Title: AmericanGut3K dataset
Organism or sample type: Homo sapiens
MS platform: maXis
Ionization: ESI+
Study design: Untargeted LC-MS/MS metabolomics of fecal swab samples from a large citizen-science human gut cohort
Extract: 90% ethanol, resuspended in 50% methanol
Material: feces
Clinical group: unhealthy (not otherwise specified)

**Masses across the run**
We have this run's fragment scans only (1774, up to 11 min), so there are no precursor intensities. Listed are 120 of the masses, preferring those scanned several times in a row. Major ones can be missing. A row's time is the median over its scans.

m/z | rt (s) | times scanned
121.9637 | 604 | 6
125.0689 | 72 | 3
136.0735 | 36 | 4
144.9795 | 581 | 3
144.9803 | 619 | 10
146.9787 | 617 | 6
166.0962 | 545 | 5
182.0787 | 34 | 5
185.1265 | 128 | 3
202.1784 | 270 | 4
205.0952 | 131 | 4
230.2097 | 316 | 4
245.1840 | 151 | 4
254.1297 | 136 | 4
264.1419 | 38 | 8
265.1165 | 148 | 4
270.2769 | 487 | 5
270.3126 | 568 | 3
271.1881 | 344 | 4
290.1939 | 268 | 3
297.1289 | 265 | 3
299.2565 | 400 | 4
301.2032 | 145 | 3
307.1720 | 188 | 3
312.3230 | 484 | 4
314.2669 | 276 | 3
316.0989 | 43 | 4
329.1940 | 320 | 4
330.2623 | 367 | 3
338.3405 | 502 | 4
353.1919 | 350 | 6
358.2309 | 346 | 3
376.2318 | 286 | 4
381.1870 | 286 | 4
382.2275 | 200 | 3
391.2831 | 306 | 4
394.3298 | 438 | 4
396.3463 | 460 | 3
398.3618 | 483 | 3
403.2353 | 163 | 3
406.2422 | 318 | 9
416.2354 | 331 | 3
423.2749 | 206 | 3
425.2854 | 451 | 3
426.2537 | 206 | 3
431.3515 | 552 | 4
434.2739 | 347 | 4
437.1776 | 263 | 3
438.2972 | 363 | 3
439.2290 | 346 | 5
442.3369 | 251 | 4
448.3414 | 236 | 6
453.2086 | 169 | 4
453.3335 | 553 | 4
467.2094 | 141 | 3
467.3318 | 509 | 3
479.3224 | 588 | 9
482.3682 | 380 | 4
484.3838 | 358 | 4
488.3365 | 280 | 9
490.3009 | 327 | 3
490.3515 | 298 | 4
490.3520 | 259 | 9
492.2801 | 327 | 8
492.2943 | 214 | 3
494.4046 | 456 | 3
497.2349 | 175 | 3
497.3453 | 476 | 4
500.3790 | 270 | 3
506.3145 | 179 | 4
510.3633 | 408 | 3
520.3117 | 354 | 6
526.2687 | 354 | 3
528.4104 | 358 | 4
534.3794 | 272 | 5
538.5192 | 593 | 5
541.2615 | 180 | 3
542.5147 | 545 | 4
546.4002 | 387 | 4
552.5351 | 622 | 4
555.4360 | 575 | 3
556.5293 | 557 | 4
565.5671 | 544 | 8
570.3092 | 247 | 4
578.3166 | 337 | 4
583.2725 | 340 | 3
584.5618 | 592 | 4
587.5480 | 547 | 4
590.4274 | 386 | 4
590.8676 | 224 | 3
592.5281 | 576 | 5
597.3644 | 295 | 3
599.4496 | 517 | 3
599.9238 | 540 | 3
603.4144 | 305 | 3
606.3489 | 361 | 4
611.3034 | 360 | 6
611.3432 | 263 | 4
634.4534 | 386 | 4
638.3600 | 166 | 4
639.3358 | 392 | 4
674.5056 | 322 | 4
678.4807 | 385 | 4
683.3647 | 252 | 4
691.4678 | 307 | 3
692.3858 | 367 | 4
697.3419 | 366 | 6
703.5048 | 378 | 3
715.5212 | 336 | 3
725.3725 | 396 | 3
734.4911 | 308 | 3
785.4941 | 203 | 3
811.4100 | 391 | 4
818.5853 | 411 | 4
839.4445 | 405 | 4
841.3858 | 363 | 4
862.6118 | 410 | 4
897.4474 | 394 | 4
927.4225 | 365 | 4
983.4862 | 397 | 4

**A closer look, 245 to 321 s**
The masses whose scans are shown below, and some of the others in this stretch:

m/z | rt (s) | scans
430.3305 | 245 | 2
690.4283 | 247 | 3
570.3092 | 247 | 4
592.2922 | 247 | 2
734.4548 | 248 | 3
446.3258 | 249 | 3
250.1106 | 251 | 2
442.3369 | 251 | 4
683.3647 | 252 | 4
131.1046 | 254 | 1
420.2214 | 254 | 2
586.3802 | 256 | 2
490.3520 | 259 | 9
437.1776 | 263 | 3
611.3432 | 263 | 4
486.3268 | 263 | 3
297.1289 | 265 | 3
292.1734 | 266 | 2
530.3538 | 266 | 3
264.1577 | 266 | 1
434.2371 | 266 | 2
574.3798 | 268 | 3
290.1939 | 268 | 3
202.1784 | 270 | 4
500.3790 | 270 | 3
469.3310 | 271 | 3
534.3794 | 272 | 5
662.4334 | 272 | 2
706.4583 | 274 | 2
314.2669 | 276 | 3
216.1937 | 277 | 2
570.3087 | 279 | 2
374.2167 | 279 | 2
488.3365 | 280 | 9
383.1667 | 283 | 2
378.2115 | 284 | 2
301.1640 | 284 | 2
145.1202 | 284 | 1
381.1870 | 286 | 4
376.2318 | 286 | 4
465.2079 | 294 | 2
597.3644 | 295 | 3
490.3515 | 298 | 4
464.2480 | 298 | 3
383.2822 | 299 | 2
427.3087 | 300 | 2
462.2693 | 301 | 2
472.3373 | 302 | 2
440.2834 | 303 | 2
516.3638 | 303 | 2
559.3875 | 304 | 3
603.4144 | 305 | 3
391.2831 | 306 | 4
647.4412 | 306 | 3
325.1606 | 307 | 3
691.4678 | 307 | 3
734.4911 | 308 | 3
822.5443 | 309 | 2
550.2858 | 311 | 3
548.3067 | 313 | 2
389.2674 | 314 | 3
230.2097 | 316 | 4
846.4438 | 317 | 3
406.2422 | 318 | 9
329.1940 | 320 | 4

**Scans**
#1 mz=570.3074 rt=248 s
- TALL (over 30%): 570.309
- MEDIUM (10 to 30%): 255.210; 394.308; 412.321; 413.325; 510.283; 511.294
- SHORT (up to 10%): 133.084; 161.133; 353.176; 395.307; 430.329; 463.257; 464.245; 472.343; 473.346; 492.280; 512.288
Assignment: C29H48NO8S+; most likely C29H47NO8S as [M+H]+. No structure assigned.
Peak formulas, by exact mass:
  570.309: C29H48NO8S+ precursor
  511.294: C27H45NO6S+•
  492.280: C27H42NO5S+ (C2H6O3 lost)
  473.346: C29H47NO4+•
  472.343: C29H46NO4+ (H2O4S lost)
  464.245: C25H38NO5S+ (C4H10O3 lost)
  430.329: C27H44NO3+ (C2H4O5S lost)
  394.308: C27H40NO+
  353.176: C19H29O4S+
  255.210: C19H27+
  161.133: C12H17+

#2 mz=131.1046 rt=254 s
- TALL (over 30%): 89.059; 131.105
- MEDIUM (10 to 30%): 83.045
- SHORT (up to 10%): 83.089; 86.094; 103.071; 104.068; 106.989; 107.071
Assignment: By mass alone: 89.059 C4H9O2+. Formula: undetermined. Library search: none.

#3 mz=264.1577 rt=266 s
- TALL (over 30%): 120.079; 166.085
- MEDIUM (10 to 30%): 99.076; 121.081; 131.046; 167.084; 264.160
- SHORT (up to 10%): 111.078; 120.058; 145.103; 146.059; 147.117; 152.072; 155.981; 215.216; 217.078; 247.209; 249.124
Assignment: Ion formula C15H22NO3+; adduct and structure open. This scan alone may not settle the call.

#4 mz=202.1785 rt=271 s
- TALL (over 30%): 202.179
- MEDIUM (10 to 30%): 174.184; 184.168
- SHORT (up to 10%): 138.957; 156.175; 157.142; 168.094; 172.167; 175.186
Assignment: Neutral losses: H2O to 184.168, CO to 174.184, CH2O to 172.167. By mass alone: 174.184 C10H24NO+. Formula: undetermined. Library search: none.

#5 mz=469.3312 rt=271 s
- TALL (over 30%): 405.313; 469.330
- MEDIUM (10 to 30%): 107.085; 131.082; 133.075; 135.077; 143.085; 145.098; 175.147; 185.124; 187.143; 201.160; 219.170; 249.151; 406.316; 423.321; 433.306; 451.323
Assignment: Ion formula C30H45O4+; adduct and structure open.

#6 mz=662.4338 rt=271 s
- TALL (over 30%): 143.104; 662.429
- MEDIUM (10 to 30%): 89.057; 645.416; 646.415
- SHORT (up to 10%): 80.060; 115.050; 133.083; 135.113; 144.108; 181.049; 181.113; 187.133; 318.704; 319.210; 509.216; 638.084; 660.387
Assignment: Ion formula C30H64NO14+; adduct and structure open. This scan alone may not settle the call.

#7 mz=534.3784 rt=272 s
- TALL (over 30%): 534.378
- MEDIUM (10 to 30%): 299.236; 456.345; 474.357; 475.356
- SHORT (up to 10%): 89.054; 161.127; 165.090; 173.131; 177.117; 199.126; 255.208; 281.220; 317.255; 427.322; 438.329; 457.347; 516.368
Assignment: Best ion formula, uncertain: C31H52NO6+.
Peak formulas, by exact mass:
  534.378: C31H52NO6+ precursor
  516.368: C31H50NO5+ (H2O lost)
  474.357: C29H48NO4+ (C2H4O2 lost)
  456.345: C29H46NO3+ (C2H6O3 lost)
  427.322: C28H43O3+ (C3H9NO3 lost)
  299.236: C21H31O+
  173.131: C13H17+
  165.090: C10H13O2+

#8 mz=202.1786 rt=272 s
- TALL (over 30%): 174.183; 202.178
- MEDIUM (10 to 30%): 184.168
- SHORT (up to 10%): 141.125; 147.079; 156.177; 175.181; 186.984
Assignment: Neutral losses: H2O to 184.168, CO to 174.183. Formula: undetermined. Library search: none.

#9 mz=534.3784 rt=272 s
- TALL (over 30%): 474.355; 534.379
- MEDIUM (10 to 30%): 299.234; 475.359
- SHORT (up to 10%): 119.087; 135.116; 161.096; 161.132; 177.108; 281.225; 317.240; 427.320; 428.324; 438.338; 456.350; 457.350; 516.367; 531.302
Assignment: Best ion formula, uncertain: C31H52NO6+.
Peak formulas, by exact mass:
  534.379: C31H52NO6+ precursor
  516.367: C31H50NO5+ (H2O lost)
  474.355: C29H48NO4+ (C2H4O2 lost)
  438.338: C29H44NO2+
  427.320: C28H43O3+ (C3H9NO3 lost)
  299.234: C21H31O+
  281.225: C21H29+
  161.132: C12H17+
  161.096: C11H13O+
  135.116: C10H15+

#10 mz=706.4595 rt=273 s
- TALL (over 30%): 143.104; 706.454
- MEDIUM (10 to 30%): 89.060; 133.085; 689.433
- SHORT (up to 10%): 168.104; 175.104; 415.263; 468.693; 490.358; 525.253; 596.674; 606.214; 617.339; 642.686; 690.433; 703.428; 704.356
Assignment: Best ion formula, uncertain: C32H68NO15+. This scan alone may not settle the call.

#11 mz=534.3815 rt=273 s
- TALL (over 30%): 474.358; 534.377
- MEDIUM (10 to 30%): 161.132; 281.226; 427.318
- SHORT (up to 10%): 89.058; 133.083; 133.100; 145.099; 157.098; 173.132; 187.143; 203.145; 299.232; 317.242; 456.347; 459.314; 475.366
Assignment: Best ion formula, uncertain: C31H52NO6+. This scan alone may not settle the call.
Peak formulas, by exact mass:
  534.377: C31H52NO6+ precursor
  475.366: C29H49NO4+•
  474.358: C29H48NO4+ (C2H4O2 lost)
  456.347: C29H46NO3+ (C2H6O3 lost)
  427.318: C28H43O3+ (C3H9NO3 lost)
  281.226: C21H29+
  173.132: C13H17+
  161.132: C12H17+
  133.100: C10H13+

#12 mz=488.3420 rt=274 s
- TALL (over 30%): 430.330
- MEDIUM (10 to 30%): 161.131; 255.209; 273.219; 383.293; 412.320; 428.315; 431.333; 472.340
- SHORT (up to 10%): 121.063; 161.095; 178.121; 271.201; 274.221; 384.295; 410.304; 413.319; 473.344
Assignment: Best ion formula, uncertain: C30H47O5+. What was isolated is the M+1 isotope of that ion.

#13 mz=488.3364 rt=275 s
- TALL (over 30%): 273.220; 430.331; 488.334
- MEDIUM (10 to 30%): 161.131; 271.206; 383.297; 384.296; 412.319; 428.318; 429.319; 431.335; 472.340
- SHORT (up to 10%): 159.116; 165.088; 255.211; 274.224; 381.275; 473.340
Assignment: Best ion formula, uncertain: C29H46NO5+.
Possible structures for C29H45NO5 [M+H]+ (probability):
  CC(=O)OC1CCC2(C)C(CCC3C2CCC2(C)C3CC3OC4(OCC(C)CC4=NO)C(C)C32)C1, p=0.41
  not listed, p=0.59
Peak formulas, by exact mass:
  488.334: C29H46NO5+ precursor
  430.331: C27H44NO3+ (C2H2O2 lost)
  428.318: C27H42NO3+ (C2H4O2 lost)
  412.319: C27H42NO2+ (C2H4O3 lost)
  273.220: C19H29O+
  271.206: C19H27O+
  255.211: C19H27+
  161.131: C12H17+
  159.116: C12H15+

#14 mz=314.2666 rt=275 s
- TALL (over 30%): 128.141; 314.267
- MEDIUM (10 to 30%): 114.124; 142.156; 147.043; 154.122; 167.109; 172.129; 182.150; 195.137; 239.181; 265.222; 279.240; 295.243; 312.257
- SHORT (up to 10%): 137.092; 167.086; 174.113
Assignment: Best ion formula, uncertain: C18H36NO3+. This scan alone may not settle the call. Much of the strong signal is not assigned to this ion.

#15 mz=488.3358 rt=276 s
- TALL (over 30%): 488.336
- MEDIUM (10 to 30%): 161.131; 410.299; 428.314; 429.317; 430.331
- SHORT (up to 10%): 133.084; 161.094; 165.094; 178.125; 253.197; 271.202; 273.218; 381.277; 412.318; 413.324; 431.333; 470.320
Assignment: Ion formula C29H46NO5+; adduct and structure open. This scan alone may not settle the call.

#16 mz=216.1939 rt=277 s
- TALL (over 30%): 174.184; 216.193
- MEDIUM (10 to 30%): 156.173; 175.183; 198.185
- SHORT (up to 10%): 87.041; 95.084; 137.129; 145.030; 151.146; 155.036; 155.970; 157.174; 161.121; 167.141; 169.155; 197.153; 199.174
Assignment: Neutral losses: C2H2O to 174.184, C2H4O2 to 156.173. Formula: undetermined. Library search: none.

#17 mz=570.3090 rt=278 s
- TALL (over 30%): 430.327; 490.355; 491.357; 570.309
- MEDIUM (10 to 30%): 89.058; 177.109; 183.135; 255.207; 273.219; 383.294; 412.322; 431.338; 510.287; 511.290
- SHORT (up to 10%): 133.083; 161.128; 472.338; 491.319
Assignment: C29H48NO8S+; most likely C29H47NO8S as [M+H]+. No structure assigned.

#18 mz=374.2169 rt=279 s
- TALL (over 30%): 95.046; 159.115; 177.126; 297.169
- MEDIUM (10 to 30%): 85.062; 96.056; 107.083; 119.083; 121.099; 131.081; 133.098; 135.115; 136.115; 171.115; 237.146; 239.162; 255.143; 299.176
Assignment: Best ion formula, uncertain: C18H32NO7+. Much of the strong signal is not assigned to this ion.

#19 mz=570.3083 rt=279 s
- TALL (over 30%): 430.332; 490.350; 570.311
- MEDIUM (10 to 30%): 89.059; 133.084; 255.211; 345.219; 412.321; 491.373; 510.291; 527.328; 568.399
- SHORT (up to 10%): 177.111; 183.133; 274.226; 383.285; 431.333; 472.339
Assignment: Best ion formula, uncertain: C29H48NO8S+.
Peak formulas, by exact mass:
  570.311: C29H48NO8S+ precursor
  490.350: C29H48NO5+ (SO3 lost)
  472.339: C29H46NO4+ (H2O4S lost)
  412.321: C27H42NO2+ (C2H6O6S lost)
  255.211: C19H27+

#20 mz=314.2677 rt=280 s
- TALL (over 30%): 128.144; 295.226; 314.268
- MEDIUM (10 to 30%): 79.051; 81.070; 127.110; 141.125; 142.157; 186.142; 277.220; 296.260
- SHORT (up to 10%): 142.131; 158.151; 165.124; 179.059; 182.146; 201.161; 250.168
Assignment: Best ion formula, uncertain: C18H36NO3+.

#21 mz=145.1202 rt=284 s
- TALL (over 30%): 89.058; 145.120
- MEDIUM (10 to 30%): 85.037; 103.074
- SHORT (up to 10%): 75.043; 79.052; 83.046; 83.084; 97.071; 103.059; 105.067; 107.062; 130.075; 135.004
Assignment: Neutral losses: C4H8 to 89.058. By mass alone: 75.043 C3H7O2+. Formula: undetermined. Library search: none.

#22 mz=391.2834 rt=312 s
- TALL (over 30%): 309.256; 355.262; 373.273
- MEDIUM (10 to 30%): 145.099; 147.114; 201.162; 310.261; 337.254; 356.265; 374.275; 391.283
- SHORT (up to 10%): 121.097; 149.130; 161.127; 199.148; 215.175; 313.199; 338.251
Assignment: Ion formula C24H39O4+; adduct and structure open. This scan alone may not settle the call.
Peak formulas, by exact mass:
  391.283: C24H39O4+ precursor
  373.273: C24H37O3+ (H2O lost)
  355.262: C24H35O2+ (2 H2O lost)
  309.256: C23H33+
  199.148: C15H19+ (C9H20O4 lost)

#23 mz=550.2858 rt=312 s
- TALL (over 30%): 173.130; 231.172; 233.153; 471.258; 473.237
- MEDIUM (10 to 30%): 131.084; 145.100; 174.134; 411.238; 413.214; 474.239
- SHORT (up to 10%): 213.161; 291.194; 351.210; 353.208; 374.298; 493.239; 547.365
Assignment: Best ion formula, uncertain: C25H44NO12+. This scan alone may not settle the call. Much of the strong signal is not assigned to this ion.

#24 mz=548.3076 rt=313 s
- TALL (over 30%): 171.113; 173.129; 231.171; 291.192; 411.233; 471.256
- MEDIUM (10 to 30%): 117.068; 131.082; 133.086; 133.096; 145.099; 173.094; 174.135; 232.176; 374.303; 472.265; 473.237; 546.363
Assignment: Best ion formula, uncertain: C26H46NO11+. This scan alone may not settle the call. Much of the strong signal is not assigned to this ion.

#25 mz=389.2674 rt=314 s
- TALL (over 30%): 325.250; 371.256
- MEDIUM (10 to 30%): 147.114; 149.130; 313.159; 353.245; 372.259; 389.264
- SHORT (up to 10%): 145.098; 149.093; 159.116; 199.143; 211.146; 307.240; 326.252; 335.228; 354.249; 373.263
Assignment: Ion formula C24H37O4+; adduct and structure open. This scan alone may not settle the call.
Peak formulas, by exact mass:
  389.264: C24H37O4+ precursor
  371.256: C24H35O3+ (H2O lost)
  353.245: C24H33O2+ (2 H2O lost)
  325.250: C23H33O+ (CH2O2 + H2O lost)
  307.240: C23H31+
  159.116: C12H15+

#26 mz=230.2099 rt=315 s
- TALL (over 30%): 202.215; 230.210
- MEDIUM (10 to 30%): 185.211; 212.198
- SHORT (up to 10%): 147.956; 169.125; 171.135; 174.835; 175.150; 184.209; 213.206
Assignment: Best ion formula, uncertain: C13H28NO2+. This scan alone may not settle the call.

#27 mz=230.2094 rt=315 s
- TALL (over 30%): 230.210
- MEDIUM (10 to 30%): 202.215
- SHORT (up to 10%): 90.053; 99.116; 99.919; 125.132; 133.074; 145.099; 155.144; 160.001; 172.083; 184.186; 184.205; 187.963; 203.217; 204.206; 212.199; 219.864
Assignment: Neutral losses: H2O to 212.199, CO to 202.215. By mass alone: 125.132 C9H17+. Formula: undetermined. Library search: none.

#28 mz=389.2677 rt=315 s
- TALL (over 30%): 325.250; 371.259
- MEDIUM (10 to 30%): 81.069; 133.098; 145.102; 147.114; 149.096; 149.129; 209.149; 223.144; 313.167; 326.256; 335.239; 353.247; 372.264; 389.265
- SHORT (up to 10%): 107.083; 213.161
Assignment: Ion formula C24H37O4+; adduct and structure open. This scan alone may not settle the call.

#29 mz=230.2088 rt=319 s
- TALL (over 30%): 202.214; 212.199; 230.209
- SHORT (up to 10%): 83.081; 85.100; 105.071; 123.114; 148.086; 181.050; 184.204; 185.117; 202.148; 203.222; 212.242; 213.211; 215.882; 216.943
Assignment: Neutral losses: CO to 202.214. By mass alone: 85.100 C6H13+. Formula: undetermined. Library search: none.

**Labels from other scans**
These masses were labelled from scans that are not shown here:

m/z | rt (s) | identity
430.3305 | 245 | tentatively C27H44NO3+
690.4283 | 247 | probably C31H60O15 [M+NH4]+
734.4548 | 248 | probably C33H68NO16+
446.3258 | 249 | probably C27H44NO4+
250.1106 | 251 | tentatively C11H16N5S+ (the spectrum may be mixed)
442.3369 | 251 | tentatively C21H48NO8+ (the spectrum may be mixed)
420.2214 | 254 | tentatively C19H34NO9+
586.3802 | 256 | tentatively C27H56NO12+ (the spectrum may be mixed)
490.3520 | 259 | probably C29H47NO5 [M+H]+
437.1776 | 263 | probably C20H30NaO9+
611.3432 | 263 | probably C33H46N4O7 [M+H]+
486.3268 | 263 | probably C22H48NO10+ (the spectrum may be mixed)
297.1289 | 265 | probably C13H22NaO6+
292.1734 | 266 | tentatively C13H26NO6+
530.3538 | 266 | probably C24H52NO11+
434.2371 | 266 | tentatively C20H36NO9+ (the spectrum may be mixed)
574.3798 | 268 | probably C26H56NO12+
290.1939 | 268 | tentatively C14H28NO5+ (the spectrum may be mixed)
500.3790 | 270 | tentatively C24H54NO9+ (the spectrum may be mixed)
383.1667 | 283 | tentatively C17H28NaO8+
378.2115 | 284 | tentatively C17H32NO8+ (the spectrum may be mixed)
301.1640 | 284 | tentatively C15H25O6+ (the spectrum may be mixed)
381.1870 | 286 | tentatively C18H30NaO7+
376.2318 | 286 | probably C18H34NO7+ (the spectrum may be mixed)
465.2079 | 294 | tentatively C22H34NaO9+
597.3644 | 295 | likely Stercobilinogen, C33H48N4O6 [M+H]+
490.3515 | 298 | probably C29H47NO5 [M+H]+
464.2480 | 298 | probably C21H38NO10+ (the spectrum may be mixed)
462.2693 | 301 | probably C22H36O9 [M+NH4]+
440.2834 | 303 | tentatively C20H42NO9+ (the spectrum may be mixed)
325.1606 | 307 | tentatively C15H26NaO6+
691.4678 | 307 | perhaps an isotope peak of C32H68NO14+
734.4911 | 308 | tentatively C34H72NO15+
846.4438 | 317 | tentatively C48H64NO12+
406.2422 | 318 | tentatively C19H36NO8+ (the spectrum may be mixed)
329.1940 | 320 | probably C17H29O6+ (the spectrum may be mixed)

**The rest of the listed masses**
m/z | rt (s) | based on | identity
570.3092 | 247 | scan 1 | probably C29H47NO8S [M+H]+
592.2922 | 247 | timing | probably [M+Na]+ of the molecule that gives 570.3092 (C29H47NO8S)
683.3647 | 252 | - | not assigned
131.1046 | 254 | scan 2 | not assigned
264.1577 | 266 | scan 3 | probably C15H22NO3+
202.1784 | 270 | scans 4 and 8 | not assigned
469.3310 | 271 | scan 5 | probably C30H45O4+
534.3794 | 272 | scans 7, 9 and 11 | tentatively C31H52NO6+
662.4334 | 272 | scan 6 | probably C30H64NO14+
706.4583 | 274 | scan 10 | tentatively C32H68NO15+
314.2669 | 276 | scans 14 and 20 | tentatively C18H36NO3+ (the spectrum may be mixed)
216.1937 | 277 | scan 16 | not assigned
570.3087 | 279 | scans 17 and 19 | probably C29H47NO8S [M+H]+
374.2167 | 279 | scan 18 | tentatively C18H32NO7+ (the spectrum may be mixed)
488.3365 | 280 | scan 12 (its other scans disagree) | perhaps an isotope peak of C30H47O5+
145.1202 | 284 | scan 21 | not assigned
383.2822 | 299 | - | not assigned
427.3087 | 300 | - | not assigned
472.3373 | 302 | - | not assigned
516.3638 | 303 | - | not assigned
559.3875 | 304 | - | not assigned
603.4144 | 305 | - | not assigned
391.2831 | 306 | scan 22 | probably C24H39O4+
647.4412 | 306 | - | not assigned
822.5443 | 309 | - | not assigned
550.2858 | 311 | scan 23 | tentatively C25H44NO12+ (the spectrum may be mixed)
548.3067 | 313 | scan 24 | tentatively C26H46NO11+ (the spectrum may be mixed)
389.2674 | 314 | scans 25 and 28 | probably C24H37O4+
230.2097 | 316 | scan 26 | tentatively C13H28NO2+

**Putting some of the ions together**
- At 247 s, 2 masses probably come from one molecule, C29H47NO8S: 570.3092 [M+H]+ and 592.2922 [M+Na]+.